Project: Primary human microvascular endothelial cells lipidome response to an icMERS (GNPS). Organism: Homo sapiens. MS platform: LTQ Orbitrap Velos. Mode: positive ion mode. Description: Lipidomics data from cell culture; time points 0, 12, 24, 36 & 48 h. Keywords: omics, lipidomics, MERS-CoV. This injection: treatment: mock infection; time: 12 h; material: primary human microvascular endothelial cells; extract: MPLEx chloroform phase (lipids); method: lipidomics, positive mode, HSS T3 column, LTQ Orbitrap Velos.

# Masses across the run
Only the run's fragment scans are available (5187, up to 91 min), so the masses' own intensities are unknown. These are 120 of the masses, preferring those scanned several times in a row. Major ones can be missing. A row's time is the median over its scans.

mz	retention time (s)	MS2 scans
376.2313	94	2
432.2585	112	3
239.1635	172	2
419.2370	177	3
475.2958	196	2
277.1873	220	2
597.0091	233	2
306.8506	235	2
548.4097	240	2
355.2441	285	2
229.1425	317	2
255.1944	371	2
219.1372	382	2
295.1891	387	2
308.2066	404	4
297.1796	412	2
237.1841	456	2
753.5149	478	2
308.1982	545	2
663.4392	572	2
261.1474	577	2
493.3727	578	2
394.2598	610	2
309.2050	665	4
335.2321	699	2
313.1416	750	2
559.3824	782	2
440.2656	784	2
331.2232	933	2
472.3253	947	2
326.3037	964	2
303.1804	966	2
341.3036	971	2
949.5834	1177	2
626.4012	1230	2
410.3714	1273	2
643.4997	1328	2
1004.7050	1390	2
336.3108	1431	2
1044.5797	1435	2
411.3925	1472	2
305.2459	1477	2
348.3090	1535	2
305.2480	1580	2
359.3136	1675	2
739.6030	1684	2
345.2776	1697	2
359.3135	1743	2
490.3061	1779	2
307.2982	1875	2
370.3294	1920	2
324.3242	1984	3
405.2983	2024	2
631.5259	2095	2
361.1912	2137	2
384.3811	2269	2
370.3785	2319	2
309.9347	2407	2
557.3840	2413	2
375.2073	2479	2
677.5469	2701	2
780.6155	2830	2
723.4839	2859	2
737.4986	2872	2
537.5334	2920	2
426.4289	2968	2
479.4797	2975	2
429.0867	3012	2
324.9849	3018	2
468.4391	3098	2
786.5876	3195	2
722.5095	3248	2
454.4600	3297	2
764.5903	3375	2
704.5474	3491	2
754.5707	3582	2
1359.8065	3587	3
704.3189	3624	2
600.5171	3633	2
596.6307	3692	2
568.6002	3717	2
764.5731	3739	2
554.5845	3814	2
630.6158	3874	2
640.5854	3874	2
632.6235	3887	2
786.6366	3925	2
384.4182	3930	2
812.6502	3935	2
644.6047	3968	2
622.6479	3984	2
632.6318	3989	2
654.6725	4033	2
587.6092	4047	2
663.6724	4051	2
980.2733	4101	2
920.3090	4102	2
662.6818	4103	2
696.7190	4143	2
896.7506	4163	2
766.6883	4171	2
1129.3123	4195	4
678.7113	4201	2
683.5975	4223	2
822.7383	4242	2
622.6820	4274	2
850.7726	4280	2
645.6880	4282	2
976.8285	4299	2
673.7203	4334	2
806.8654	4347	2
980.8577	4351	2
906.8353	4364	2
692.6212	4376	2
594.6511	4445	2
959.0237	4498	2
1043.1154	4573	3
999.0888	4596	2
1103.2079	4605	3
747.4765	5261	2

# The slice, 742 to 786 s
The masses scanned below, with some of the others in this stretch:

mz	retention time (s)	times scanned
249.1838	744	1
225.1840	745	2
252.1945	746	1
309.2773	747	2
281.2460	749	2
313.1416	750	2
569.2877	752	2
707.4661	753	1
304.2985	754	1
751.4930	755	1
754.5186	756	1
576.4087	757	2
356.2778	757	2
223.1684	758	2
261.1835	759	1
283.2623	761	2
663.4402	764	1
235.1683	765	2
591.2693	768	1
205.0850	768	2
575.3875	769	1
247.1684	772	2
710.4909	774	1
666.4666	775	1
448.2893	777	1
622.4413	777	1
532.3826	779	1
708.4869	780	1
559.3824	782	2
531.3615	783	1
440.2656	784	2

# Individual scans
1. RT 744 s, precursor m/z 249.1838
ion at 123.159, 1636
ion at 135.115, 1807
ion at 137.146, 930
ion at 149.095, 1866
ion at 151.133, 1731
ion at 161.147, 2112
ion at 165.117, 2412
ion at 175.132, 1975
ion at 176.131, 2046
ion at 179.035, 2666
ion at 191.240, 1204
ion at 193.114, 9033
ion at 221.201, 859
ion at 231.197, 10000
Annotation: Ion formula probably C16H25O2+. This scan alone may not settle the call. Much of the strong signal is not assigned to this ion.

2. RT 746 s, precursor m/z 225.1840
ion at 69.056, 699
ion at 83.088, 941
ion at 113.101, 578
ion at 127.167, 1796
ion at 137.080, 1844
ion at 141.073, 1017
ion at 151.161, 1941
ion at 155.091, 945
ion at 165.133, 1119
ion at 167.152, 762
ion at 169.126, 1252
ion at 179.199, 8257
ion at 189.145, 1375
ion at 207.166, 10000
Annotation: Ion formula probably C14H25O2+. Much of the strong signal is not assigned to this ion.

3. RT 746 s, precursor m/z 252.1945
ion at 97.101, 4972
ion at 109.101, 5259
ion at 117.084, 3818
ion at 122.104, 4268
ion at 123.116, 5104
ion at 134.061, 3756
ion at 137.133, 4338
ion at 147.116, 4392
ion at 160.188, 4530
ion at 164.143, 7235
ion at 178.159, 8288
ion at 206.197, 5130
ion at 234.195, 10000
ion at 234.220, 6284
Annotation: Ion formula probably C15H26NO2+.

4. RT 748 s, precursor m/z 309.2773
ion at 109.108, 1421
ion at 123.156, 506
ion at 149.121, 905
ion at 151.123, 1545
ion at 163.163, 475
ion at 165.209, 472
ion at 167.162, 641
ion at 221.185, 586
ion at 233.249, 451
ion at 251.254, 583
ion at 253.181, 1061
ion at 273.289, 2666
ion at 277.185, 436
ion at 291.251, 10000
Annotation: Ion formula C20H37O2+; adduct and structure open. This scan alone may not settle the call. Much of the strong signal is not assigned to this ion.

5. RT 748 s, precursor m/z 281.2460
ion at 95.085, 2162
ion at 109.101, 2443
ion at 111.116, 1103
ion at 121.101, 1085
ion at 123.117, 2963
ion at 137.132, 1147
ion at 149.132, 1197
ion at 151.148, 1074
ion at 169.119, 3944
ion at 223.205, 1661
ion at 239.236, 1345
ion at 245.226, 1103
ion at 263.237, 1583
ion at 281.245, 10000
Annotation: Ion formula C18H33O2+; adduct and structure open. Confidence 1.00.
Peak formulas, by exact mass: m/z 281.245 precursor; m/z 263.237 C18H31O+ loss of H2O; m/z 245.226 C18H29+ loss of 2 H2O; m/z 239.236 C16H31O+ loss of C2H2O; m/z 223.205 C15H27O+ loss of C3H6O; m/z 151.148 C11H19+; m/z 149.132 C11H17+; m/z 137.132 C10H17+; m/z 123.117 C9H15+; m/z 121.101 C9H13+; m/z 111.116 C8H15+; m/z 109.101 C8H13+; m/z 95.085 C7H11+

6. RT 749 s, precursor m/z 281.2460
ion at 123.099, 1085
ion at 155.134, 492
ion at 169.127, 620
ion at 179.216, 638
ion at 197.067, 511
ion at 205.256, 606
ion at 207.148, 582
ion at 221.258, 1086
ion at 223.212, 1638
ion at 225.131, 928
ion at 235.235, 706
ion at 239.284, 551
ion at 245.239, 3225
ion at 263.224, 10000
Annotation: Ion formula C18H33O2+; adduct and structure open. This scan alone may not settle the call. Much of the strong signal is not assigned to this ion.

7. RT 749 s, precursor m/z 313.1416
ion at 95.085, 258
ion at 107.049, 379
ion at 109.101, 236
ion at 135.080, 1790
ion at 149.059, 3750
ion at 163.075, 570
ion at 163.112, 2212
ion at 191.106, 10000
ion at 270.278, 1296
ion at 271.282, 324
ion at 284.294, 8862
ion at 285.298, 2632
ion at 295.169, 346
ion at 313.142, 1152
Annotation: Ion C19H21O4+, likely [M+H]+ of C19H20O4; structure open. Confidence 0.86.
Peak formulas, by exact mass: m/z 313.142 precursor; m/z 191.106 C12H15O2+; m/z 163.112 C11H15O+; m/z 163.075 C10H11O2+; m/z 149.059 C9H9O2+; m/z 135.080 C9H11O+

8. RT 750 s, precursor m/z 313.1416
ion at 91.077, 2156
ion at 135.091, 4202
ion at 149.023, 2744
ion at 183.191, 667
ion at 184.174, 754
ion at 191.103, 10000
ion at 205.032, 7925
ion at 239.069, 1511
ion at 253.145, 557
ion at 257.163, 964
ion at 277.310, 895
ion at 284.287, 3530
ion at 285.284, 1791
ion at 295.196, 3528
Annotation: Ion formula C19H21O4+; adduct and structure open. This scan alone may not settle the call. Much of the strong signal is not assigned to this ion.

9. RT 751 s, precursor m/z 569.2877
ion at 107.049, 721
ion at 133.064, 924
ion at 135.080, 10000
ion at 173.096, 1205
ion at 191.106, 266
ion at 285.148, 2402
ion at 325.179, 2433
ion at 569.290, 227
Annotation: Tentatively CC(C)(c1ccc(O)cc1)c1ccc(OCC(O)COc2ccc(C(C)(C)c3ccc(OCC4CO4)cc3)cc2)cc1 or a related isomer (C36H40O6, [M+H]+). Confidence 0.51.
Peak formulas, by exact mass: m/z 569.290 precursor; m/z 325.179 C21H25O3+; m/z 285.148 C18H21O3+; m/z 173.096 C12H13O+; m/z 135.080 C9H11O+; m/z 133.064 C9H9O+; m/z 107.049 C7H7O+

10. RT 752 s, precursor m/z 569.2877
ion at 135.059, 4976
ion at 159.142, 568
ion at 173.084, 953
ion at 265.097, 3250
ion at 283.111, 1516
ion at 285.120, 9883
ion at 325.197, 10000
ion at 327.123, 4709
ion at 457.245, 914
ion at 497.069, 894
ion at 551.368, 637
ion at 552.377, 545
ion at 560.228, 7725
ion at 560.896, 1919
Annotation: Ion formula probably C36H41O6+. This scan alone may not settle the call. Much of the strong signal is not assigned to this ion.

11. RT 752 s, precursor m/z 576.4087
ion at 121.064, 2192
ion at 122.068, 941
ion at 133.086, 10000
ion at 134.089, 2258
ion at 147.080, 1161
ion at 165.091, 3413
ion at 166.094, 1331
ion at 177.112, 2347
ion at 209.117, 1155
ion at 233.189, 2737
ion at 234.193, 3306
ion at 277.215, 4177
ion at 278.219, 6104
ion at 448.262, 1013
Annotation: Tentatively Anapoe-X-114, CC(C)(C)CC(C)(C)c1ccc(OCCOCCOCCOCCOCCOCCOCCOCCO)cc1 or a related isomer (C30H54O9, [M+NH4]+). Confidence 0.52.
Ranked candidates for C30H54O9 [M+NH4]+: 0.47 Anapoe-X-114, CC(C)(C)CC(C)(C)c1ccc(OCCOCCOCCOCCOCCOCCOCCOCCO)cc1; 0.08 CCCCCCCCc1ccc(OCCOCCOCCOCCOCCOCCOCCOCCO)cc1; 0.45 other
Peak formulas, by exact mass: m/z 277.215 C18H29O2+; m/z 233.189 C16H25O+; m/z 209.117 C12H17O3+; m/z 177.112 C8H17O4+; m/z 165.091 C10H13O2+; m/z 147.080 C10H11O+; m/z 133.086 C6H13O3+; m/z 121.064 C8H9O+

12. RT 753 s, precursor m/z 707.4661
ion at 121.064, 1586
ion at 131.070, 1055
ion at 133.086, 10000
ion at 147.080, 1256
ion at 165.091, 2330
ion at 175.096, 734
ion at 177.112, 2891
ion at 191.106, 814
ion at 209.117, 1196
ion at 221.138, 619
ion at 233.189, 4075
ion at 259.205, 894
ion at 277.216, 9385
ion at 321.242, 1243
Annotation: Ranked ion formulas (unconfirmed): C35H67N2O12+ 0.13; C47H63O5+ 0.11. By mass alone: 133.086 C6H13O3+, 131.070 C6H11O3+, 121.064 C8H9O+. Commonly read as 133.086 (polyethylene glycol unit), though other structures fit.

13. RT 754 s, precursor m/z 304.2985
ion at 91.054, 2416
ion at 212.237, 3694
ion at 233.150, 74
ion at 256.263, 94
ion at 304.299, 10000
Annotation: Ion formula C21H38N+; adduct and structure open. Confidence 1.00.
Peak formulas, by exact mass: m/z 304.299 precursor; m/z 212.237 C14H30N+ loss of C7H8; m/z 91.054 C7H7+

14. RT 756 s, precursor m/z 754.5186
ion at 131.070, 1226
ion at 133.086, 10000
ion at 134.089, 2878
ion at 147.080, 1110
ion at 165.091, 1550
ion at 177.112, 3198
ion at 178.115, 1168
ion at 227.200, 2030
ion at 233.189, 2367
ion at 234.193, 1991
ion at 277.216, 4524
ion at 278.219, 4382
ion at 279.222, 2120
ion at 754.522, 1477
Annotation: By mass alone: 133.086 C6H13O3+, 131.070 C6H11O3+. Commonly read as 133.086 (polyethylene glycol unit), though other structures fit.

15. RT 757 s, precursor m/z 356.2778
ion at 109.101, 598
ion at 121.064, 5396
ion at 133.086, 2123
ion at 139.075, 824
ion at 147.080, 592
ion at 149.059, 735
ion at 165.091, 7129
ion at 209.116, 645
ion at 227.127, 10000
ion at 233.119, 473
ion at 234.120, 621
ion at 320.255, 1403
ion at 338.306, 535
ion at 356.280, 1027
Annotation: [M+NH4]+ of C20H34O4; best candidate, uncertain: CC(C)(C)CC(C)(C)c1ccc(OCCOCCOCCO)cc1. Confidence 0.51. Likely class: Benzene and substituted derivatives.
Ranked candidates for C20H34O4 [M+NH4]+: 0.51 CC(C)(C)CC(C)(C)c1ccc(OCCOCCOCCO)cc1; 0.06 CCCCCC(C)(C)c1ccc(OCCOCCOCCO)cc1; 0.43 other
Peak formulas, by exact mass: m/z 356.280 precursor; m/z 227.127 C12H19O4+; m/z 165.091 C10H13O2+; m/z 149.059 C9H9O2+; m/z 147.080 C10H11O+; m/z 139.075 C8H11O2+; m/z 121.064 C8H9O+; m/z 109.101 C8H13+

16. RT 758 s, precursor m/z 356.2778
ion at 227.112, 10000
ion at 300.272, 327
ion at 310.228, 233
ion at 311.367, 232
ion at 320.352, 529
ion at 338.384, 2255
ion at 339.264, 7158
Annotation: Ion formula probably C20H38NO4+. This scan alone may not settle the call. Much of the strong signal is not assigned to this ion.

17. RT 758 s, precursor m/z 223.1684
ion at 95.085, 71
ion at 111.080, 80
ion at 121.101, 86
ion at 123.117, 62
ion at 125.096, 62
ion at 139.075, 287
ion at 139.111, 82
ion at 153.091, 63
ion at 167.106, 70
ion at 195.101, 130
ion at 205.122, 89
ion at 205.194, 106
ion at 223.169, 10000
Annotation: Ion formula probably C14H23O2+. Confidence 0.74.
Peak formulas, by exact mass: m/z 223.169 precursor; m/z 167.106 C10H15O2+ loss of C4H8; m/z 153.091 C9H13O2+ loss of C5H10; m/z 139.111 C9H15O+ loss of C5H8O; m/z 139.075 C8H11O2+ loss of C6H12; m/z 125.096 C8H13O+ loss of C6H10O; m/z 123.117 C9H15+; m/z 121.101 C9H13+; m/z 111.080 C7H11O+; m/z 95.085 C7H11+

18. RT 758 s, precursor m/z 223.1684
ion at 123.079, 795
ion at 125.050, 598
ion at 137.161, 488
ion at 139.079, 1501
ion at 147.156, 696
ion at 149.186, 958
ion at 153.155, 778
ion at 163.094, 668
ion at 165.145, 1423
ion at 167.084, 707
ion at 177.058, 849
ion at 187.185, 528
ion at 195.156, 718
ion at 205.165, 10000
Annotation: Ion formula probably C14H23O2+. This scan alone may not settle the call. Much of the strong signal is not assigned to this ion.

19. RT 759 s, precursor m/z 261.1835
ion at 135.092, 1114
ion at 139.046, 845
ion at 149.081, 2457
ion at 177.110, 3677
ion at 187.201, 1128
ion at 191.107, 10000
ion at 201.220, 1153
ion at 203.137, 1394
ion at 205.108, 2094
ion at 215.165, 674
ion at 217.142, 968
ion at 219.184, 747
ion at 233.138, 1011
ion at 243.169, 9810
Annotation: Ion formula probably C17H25O2+. Much of the strong signal is not assigned to this ion.

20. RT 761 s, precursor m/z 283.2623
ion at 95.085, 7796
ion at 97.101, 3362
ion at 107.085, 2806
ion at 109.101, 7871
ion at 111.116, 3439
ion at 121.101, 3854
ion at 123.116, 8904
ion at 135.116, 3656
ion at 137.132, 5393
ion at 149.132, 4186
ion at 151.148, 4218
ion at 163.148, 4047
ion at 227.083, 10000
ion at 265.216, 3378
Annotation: Ion C18H35O2+, likely [M+H]+ of C18H34O2; structure open. Confidence 0.74.
Peak formulas, by exact mass: m/z 151.148 C11H19+; m/z 149.132 C11H17+; m/z 137.132 C10H17+; m/z 135.116 C10H15+; m/z 123.116 C9H15+; m/z 121.101 C9H13+; m/z 111.116 C8H15+; m/z 109.101 C8H13+; m/z 107.085 C8H11+; m/z 97.101 C7H13+; m/z 95.085 C7H11+

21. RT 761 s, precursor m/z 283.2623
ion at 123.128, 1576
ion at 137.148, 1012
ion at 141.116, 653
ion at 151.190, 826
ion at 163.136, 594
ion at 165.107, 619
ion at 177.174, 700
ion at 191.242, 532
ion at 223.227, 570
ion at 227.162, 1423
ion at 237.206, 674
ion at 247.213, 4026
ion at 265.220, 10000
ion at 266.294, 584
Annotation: Ion formula C18H35O2+; adduct and structure open. This scan alone may not settle the call. Much of the strong signal is not assigned to this ion.

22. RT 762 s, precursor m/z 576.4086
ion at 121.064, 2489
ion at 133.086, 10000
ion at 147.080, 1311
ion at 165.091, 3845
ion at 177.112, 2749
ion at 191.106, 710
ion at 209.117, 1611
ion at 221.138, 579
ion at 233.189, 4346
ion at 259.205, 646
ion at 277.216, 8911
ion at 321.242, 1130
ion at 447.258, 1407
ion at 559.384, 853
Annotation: [M+NH4]+ of C30H54O9; best candidate, uncertain: Anapoe-X-114, CC(C)(C)CC(C)(C)c1ccc(OCCOCCOCCOCCOCCOCCOCCOCCO)cc1. Confidence 0.61.
Ranked candidates for C30H54O9 [M+NH4]+: 0.61 Anapoe-X-114, CC(C)(C)CC(C)(C)c1ccc(OCCOCCOCCOCCOCCOCCOCCOCCO)cc1; 0.39 other
Peak formulas, by exact mass: m/z 559.384 C30H55O9+ loss of NH3; m/z 447.258 C22H39O9+; m/z 277.216 C18H29O2+; m/z 259.205 C18H27O+; m/z 233.189 C16H25O+; m/z 221.138 C10H21O5+; m/z 209.117 C12H17O3+; m/z 191.106 C12H15O2+; m/z 177.112 C8H17O4+; m/z 165.091 C10H13O2+; m/z 147.080 C10H11O+; m/z 133.086 C6H13O3+; m/z 121.064 C8H9O+

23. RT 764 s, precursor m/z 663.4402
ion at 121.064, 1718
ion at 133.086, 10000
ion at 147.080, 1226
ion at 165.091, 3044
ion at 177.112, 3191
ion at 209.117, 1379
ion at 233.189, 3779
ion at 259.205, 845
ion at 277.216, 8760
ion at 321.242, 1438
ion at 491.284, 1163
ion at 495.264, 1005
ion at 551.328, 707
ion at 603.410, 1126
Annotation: Ranked ion formulas (unconfirmed): C33H63N2O11+ 0.14. By mass alone: 133.086 C6H13O3+, 121.064 C8H9O+. Commonly read as 133.086 (polyethylene glycol unit), though other structures fit.

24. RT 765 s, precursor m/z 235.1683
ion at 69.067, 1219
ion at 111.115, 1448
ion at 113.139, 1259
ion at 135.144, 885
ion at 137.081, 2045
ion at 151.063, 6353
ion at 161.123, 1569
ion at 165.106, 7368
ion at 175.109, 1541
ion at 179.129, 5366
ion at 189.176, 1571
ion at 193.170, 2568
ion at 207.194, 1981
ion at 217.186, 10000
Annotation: Ion formula probably C15H23O2+. This scan alone may not settle the call. Much of the strong signal is not assigned to this ion.

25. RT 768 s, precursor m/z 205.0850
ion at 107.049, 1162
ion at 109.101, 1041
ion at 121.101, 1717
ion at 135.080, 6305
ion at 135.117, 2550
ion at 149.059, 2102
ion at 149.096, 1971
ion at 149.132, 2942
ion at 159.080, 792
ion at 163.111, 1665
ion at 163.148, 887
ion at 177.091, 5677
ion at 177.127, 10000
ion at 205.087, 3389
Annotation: Ion formula probably C12H13O3+. Confidence 0.71.
Peak formulas, by exact mass: m/z 205.087 precursor; m/z 177.091 C11H13O2+ loss of CO; m/z 159.080 C11H11O+ loss of CH2O2; m/z 149.096 C10H13O+ loss of C2O2; m/z 149.059 C9H9O2+ loss of C3H4O; m/z 135.080 C9H11O+ loss of C3H2O2; m/z 121.101 C9H13+ loss of C3O3; m/z 107.049 C7H7O+ loss of C5H6O2

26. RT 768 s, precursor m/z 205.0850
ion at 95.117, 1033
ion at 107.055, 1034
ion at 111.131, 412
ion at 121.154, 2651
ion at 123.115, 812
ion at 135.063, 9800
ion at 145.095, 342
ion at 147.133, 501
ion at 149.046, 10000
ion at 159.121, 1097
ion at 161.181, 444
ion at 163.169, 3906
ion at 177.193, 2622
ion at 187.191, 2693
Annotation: Ion formula probably C12H13O3+. This scan alone may not settle the call. Much of the strong signal is not assigned to this ion.

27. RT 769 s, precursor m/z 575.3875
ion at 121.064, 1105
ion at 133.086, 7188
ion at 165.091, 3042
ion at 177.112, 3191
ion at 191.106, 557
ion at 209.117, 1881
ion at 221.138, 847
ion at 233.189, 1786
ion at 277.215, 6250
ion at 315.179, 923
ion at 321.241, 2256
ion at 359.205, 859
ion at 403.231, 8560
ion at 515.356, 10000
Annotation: By mass alone: 133.086 C6H13O3+, 121.064 C8H9O+. Commonly read as 133.086 (polyethylene glycol unit), though other structures fit.

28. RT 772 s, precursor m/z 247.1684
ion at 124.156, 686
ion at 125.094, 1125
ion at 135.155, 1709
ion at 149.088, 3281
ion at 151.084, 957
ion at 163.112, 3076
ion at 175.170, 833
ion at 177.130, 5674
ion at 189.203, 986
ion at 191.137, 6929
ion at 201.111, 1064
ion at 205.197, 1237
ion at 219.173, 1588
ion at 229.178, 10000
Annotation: Ion formula C16H23O2+; adduct and structure open. This scan alone may not settle the call. Much of the strong signal is not assigned to this ion.

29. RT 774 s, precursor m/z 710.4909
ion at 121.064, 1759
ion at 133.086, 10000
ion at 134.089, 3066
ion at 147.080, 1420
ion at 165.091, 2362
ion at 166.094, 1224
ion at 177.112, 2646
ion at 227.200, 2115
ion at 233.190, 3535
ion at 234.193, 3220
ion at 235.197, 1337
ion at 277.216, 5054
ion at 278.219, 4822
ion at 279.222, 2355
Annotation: By mass alone: 133.086 C6H13O3+, 121.064 C8H9O+. Commonly read as 133.086 (polyethylene glycol unit), though other structures fit.

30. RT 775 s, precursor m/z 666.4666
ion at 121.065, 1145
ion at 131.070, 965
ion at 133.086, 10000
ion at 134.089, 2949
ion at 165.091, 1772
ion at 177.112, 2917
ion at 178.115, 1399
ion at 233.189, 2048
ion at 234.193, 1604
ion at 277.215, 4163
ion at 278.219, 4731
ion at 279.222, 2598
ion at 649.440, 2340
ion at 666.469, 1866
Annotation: Mass differences fit NH3 to 649.440. By mass alone: 133.086 C6H13O3+, 131.070 C6H11O3+, 121.065 C8H9O+. Commonly read as 133.086 (polyethylene glycol unit), though other structures fit.

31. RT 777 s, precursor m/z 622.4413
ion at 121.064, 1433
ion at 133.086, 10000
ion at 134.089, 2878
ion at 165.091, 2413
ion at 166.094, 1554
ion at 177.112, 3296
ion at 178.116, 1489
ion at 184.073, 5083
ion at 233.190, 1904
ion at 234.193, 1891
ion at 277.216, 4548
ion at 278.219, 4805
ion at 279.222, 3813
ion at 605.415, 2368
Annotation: Level 3: PC 24:0 | C32H64NO8P | [M+H]+.
Peak formulas, by exact mass: m/z 605.415 C32H62O8P+ loss of NH3; m/z 277.216 C18H29O2+; m/z 233.190 C16H25O+; m/z 184.073 C5H15NO4P+; m/z 165.091 C10H13O2+; m/z 121.064 C8H9O+

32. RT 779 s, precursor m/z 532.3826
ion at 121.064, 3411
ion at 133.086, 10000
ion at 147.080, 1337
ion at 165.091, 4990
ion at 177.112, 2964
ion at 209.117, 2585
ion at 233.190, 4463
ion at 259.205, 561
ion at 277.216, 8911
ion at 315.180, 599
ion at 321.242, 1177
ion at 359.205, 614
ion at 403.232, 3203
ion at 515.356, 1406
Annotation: [M+NH4]+ of C28H50O8, probably CC(C)(C)CC(C)(C)c1ccc(OCCOCCOCCOCCOCCOCCOCCO)cc1. Confidence 0.74.
Ranked candidates for C28H50O8 [M+NH4]+: 0.74 CC(C)(C)CC(C)(C)c1ccc(OCCOCCOCCOCCOCCOCCOCCO)cc1; 0.26 other
Peak formulas, by exact mass: m/z 515.356 C28H51O8+ loss of NH3; m/z 403.232 C20H35O8+ (*c1ccc(OCCOCCOCCOCCOCCOCCOCCO)cc1); m/z 359.205 C18H31O7+; m/z 315.180 C16H27O6+; m/z 277.216 C18H29O2+ (*CCOCCOc1ccc(C(C)(C)CC(C)(C)C)cc1); m/z 259.205 C18H27O+; m/z 233.190 C16H25O+ (*CCOc1ccc(C(C)(C)CC(C)(C)C)cc1); m/z 209.117 C12H17O3+; m/z 165.091 C10H13O2+; m/z 147.080 C10H11O+; m/z 121.064 C8H9O+

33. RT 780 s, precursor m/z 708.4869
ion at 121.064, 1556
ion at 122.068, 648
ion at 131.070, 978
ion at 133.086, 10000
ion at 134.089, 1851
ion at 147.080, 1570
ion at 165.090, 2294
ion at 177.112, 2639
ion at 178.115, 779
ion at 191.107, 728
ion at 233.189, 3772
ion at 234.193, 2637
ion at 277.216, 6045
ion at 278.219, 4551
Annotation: Tentatively CCCCCCCCc1ccc(OCCOCCOCCOCCOCCOCCOCCOCCOCCOCCOCCO)cc1 or a related isomer (C36H66O12, [M+NH4]+). Confidence 0.51.
Ranked candidates for C36H66O12 [M+NH4]+: 0.21 CCCCCCCCc1ccc(OCCOCCOCCOCCOCCOCCOCCOCCOCCOCCOCCO)cc1; 0.19 Octoxynol-11, CC(C)(C)CC(C)(C)c1ccc(OCCOCCOCCOCCOCCOCCOCCOCCOCCOCCOCCO)cc1; 0.60 other
Peak formulas, by exact mass: m/z 277.216 C18H29O2+; m/z 233.189 C16H25O+; m/z 191.107 C12H15O2+; m/z 177.112 C8H17O4+; m/z 165.090 C10H13O2+; m/z 147.080 C10H11O+; m/z 133.086 C6H13O3+; m/z 131.070 C6H11O3+; m/z 121.064 C8H9O+

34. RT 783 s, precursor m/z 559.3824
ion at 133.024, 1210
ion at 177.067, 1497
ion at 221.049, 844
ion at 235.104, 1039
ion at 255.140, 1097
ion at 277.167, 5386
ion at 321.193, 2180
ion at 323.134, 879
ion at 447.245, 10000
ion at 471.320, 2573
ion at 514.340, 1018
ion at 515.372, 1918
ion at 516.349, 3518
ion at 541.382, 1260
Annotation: Ion formula C30H55O9+; adduct and structure open. This scan alone may not settle the call. Much of the strong signal is not assigned to this ion.

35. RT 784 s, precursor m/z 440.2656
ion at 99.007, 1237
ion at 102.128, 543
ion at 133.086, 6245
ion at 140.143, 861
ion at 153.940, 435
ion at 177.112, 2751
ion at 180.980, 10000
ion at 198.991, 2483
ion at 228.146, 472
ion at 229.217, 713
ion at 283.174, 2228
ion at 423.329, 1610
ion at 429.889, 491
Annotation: [M+NH4]+ of C20H38O7S; best candidate, uncertain: Docusate, CCCCC(CC)COC(=O)CC(C(=O)OCC(CC)CCCC)S(=O)(=O)O. Confidence 0.63.
Ranked candidates for C20H38O7S [M+NH4]+: 0.63 Docusate, CCCCC(CC)COC(=O)CC(C(=O)OCC(CC)CCCC)S(=O)(=O)O; 0.07 1,4-dioctoxy-1,4-dioxobutane-2-sulfonic acid, CCCCCCCCOC(=O)CC(C(=O)OCCCCCCCC)S(=O)(=O)O; 0.04 1,4-di(octan-3-yloxy)-1,4-dioxobutane-2-sulfonic acid, CCCCCC(CC)OC(=O)CC(C(=O)OC(CC)CCCCC)S(=O)(=O)O; 0.04 4-hexadecoxy-4-oxo-3-sulfobutanoic acid, CCCCCCCCCCCCCCCCOC(=O)C(CC(=O)O)S(=O)(=O)O; 0.03 1,4-di(octan-4-yloxy)-1,4-dioxobutane-2-sulfonic acid, CCCCC(CCC)OC(=O)CC(C(=O)OC(CCC)CCCC)S(=O)(=O)O; 0.19 other
Peak formulas, by exact mass: m/z 283.174 C12H27O7+; m/z 229.217 C14H29O2+; m/z 180.980 C4H5O6S+; m/z 177.112 C8H17O4+; m/z 133.086 C6H13O3+; m/z 99.007 C4H3O3+

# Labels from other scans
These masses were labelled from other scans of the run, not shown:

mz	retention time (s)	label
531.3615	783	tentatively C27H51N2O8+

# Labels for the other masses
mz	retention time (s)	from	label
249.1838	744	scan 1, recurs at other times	tentatively C16H25O2+ (the spectrum may be mixed) (perhaps background, or a peak's tail)
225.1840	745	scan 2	tentatively C14H25O2+ (the spectrum may be mixed)
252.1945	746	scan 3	tentatively C15H26NO2+
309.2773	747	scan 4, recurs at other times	probably C20H37O2+ (the spectrum may be mixed) (perhaps background, or a peak's tail)
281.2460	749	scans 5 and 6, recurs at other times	C18H33O2+ (perhaps background, or a peak's tail)
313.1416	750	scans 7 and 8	probably C19H20O4 [M+H]+
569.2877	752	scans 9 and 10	tentatively CC(C)(c1ccc(O)cc1)c1ccc(OCC(O)COc2ccc(C(C)(C)c3ccc(OCC4CO4)cc3)cc2)cc1 or an isomer, C36H40O6 [M+H]+, usually a lab contaminant
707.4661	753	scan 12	unknown
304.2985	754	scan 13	C21H38N+
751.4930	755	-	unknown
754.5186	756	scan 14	unknown
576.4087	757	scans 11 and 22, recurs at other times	tentatively Anapoe-X-114 or an isomer, C30H54O9 [M+NH4]+, usually a lab contaminant (perhaps background, or a peak's tail)
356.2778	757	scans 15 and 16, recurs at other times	tentatively CC(C)(C)CC(C)(C)c1ccc(OCCOCCOCCO)cc1, C20H34O4 [M+NH4]+, usually a lab contaminant (perhaps background, or a peak's tail)
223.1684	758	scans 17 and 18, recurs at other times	tentatively C14H23O2+ (perhaps background, or a peak's tail)
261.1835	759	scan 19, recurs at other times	tentatively C17H25O2+ (the spectrum may be mixed) (perhaps background, or a peak's tail)
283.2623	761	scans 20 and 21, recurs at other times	probably C18H34O2 [M+H]+ (perhaps background, or a peak's tail)
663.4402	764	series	probably a PEG-type polymer or detergent, in a series with steps of C2H4O
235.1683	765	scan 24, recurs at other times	tentatively C15H23O2+ (the spectrum may be mixed) (perhaps background, or a peak's tail)
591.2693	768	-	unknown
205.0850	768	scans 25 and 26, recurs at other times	tentatively C12H13O3+ (perhaps background, or a peak's tail)
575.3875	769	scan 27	unknown
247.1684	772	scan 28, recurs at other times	probably C16H23O2+ (the spectrum may be mixed) (perhaps background, or a peak's tail)
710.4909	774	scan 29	unknown
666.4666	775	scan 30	unknown
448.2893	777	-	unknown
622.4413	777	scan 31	PC 24:0, C32H64NO8P [M+H]+
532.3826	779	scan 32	likely CC(C)(C)CC(C)(C)c1ccc(OCCOCCOCCOCCOCCOCCOCCO)cc1, C28H50O8 [M+NH4]+, usually a lab contaminant
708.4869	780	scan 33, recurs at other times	tentatively CCCCCCCCc1ccc(OCCOCCOCCOCCOCCOCCOCCOCCOCCOCCOCCO)cc1 or an isomer, C36H66O12 [M+NH4]+, usually a lab contaminant (perhaps background, or a peak's tail)
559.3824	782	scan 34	probably C30H55O9+ (the spectrum may be mixed)
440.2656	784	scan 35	tentatively Docusate, C20H38O7S [M+NH4]+, usually a lab contaminant